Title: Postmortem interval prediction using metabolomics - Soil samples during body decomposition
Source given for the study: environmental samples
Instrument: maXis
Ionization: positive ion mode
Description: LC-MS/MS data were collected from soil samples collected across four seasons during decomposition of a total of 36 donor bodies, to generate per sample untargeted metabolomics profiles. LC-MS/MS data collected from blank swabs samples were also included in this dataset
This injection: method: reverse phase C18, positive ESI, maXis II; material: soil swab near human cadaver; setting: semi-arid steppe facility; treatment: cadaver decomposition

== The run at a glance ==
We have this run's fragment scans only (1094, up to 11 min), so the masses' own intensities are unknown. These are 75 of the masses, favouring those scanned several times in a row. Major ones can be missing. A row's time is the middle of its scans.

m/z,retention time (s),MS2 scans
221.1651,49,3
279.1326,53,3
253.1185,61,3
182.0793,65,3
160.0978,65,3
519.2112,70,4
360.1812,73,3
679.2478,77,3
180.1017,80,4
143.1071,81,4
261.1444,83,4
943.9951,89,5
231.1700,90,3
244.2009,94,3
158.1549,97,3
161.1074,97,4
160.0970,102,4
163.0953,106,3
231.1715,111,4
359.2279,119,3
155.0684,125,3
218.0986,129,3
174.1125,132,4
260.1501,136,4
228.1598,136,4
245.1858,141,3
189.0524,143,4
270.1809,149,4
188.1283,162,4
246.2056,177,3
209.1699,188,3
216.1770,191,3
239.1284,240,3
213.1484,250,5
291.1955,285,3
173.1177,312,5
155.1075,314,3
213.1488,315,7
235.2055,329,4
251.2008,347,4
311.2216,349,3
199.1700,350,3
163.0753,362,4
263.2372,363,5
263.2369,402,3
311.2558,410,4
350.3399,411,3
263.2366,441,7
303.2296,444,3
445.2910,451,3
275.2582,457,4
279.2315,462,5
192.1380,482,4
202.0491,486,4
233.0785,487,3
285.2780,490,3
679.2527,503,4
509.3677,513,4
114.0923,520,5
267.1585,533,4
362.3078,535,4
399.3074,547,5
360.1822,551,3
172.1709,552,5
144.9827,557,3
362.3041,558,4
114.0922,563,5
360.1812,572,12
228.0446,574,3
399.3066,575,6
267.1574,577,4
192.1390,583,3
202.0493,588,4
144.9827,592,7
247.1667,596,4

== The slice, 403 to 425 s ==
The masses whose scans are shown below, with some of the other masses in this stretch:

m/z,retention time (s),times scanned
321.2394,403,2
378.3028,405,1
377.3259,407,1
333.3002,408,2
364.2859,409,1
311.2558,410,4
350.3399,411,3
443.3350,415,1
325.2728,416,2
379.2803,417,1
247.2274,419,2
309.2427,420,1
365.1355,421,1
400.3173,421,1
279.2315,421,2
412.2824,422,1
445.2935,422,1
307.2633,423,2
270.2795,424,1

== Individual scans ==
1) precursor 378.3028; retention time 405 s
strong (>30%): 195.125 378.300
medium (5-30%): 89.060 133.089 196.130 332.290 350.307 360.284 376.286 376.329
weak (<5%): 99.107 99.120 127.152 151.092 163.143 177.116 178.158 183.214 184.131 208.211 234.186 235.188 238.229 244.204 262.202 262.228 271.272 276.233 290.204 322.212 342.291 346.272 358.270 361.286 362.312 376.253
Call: Precursor loses CO to 350.307. Fragments with one fitting formula: 163.143 C7H19N2O2+, 89.060 C4H9O2+.

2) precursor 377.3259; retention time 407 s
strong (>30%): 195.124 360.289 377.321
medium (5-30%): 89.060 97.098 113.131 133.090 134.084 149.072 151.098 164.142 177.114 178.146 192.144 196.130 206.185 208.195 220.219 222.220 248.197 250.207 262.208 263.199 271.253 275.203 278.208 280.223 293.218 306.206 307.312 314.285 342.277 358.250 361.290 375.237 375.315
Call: Candidate ion formulas, none certain: C22H41N4O+, score 0.15. Fragments with one fitting formula: 113.131 C8H17+, 89.060 C4H9O2+.

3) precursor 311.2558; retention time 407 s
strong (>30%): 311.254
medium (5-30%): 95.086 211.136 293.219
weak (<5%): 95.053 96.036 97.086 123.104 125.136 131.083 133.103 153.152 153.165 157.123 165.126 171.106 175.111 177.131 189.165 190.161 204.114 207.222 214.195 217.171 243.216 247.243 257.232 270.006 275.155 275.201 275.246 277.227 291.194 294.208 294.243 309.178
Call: Composition C17H36NaO3+; not identified further. Another ion of the same compound would help confirm this.

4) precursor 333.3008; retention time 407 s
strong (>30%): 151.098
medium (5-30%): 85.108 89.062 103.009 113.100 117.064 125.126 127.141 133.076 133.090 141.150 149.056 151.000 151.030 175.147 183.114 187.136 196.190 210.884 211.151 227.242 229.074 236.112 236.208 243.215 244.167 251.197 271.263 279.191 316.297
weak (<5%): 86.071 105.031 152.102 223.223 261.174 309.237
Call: Best ion formula, uncertain: C19H41O4+. This scan alone may not settle the call. Much of the strong signal is not assigned to this ion.

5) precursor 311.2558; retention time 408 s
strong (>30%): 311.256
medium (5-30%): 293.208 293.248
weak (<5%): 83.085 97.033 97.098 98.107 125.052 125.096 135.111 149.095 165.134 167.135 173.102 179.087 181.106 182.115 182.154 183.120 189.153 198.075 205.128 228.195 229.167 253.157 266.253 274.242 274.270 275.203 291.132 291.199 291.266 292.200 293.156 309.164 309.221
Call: Best ion formula, uncertain: C19H35O3+. This spectrum alone may not be enough to confirm it.

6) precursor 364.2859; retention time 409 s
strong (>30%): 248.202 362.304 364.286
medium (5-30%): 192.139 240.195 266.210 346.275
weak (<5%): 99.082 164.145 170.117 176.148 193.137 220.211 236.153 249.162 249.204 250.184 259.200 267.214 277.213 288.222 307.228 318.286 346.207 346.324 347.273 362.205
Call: Best ion formula, uncertain: C22H38NO3+.
Peaks:
- 164.145 C11H18N+
- 170.117 C9H16NO2+
- 192.139 C12H18NO+
- 240.195 C14H26NO2+
- 248.202 C16H26NO+
- 266.210 C16H28NO2+ (loss of C6H10O)
- 277.213 C18H29O2+ (loss of C4H9NO)
- 346.275 C22H36NO2+ (loss of H2O)
- 364.286 C22H38NO3+ precursor

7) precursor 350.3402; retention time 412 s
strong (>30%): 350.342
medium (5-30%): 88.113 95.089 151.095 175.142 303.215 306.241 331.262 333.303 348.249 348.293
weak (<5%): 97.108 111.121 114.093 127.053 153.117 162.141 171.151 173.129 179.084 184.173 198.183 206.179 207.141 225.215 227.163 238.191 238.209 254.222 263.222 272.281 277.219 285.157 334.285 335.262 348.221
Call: Fragments with one fitting formula: 114.093 C6H12NO+, 88.113 C5H14N+.

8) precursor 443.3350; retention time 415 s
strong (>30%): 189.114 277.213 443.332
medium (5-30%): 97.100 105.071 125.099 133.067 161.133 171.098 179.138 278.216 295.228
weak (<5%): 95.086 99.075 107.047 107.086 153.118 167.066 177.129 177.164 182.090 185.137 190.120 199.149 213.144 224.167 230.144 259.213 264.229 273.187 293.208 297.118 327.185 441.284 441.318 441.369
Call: Best ion formula, uncertain: C23H48NaO6+. Another ion of the same compound would help confirm this. Much of the strong signal is not assigned to this ion.

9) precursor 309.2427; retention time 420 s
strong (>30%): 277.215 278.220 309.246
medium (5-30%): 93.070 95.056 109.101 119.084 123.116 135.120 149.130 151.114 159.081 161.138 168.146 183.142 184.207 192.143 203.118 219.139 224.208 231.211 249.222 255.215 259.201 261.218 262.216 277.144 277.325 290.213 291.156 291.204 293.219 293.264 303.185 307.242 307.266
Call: Best ion formula, uncertain: C19H33O3+.
Peaks:
- 93.070 C7H9+
- 109.101 C8H13+
- 119.084 C9H11+
- 123.116 C9H15+
- 159.081 C11H11O+
- 231.211 C17H27+ (loss of C2H6O3)
- 249.222 C17H29O+ (loss of C2H4O2)
- 277.215 C18H29O2+ (loss of CH4O)
- 309.246 C19H33O3+ precursor

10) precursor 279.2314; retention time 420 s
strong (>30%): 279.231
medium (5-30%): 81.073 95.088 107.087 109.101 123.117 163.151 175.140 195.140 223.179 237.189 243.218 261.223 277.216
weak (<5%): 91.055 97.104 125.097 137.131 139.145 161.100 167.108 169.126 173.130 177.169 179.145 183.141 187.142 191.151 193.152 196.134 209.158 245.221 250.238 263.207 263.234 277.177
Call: Composition C18H31O2+; not identified further.

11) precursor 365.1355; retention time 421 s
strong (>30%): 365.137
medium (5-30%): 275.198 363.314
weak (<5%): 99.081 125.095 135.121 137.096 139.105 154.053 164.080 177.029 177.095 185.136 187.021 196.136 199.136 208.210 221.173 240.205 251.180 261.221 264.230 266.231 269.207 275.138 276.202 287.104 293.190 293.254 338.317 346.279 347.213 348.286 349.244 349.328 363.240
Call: Composition C20H22NaO5+; not identified further. Another ion of the same compound would help confirm this.

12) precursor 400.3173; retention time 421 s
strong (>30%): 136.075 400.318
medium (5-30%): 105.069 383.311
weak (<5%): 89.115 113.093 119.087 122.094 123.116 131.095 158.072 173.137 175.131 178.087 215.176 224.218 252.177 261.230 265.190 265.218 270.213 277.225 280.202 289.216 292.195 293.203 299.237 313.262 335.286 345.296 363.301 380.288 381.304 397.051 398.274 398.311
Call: Candidate ion formulas, none certain: C21H42N3O4+, score 0.12.

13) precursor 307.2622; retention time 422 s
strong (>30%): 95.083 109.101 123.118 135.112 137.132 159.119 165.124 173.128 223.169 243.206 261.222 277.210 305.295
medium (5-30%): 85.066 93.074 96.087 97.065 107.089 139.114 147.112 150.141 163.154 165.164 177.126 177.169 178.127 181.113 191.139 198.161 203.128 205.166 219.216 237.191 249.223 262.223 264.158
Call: Precursor loses C2H6O to 261.222. Fragments with one fitting formula: 165.164 C12H21+, 123.118 C9H15+.

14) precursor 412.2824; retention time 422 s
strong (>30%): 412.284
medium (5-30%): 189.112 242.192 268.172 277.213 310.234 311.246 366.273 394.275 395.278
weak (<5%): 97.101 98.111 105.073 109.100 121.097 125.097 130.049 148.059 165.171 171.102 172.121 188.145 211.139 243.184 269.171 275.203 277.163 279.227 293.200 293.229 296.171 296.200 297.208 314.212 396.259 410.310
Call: Precursor loses H2O to 394.275. Fragments with one fitting formula: 97.101 C7H13+.

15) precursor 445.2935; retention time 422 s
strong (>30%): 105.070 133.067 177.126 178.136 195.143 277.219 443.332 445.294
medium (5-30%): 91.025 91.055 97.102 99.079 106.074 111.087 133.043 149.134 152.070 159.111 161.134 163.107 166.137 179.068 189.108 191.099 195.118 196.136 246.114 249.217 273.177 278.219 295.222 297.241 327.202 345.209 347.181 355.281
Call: Best ion formula, uncertain: C27H41O5+. This spectrum alone may not be enough to confirm it.

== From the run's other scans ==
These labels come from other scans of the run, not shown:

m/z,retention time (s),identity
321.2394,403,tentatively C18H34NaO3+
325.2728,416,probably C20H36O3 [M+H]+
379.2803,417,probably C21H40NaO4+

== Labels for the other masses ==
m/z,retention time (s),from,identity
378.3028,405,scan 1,unknown
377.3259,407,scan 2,unknown
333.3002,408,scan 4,tentatively C19H41O4+ (the spectrum may be mixed)
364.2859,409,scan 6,tentatively C22H38NO3+
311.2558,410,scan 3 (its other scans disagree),probably C17H36NaO3+
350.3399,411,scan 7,unknown
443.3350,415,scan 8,tentatively C23H48NaO6+ (the spectrum may be mixed)
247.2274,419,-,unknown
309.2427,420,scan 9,tentatively C19H33O3+
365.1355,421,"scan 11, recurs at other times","probably C20H22NaO5+ (perhaps background, or a peak's tail)"
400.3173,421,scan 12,unknown
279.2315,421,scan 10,probably C18H31O2+
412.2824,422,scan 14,unknown
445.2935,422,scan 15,tentatively C27H41O5+
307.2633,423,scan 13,unknown
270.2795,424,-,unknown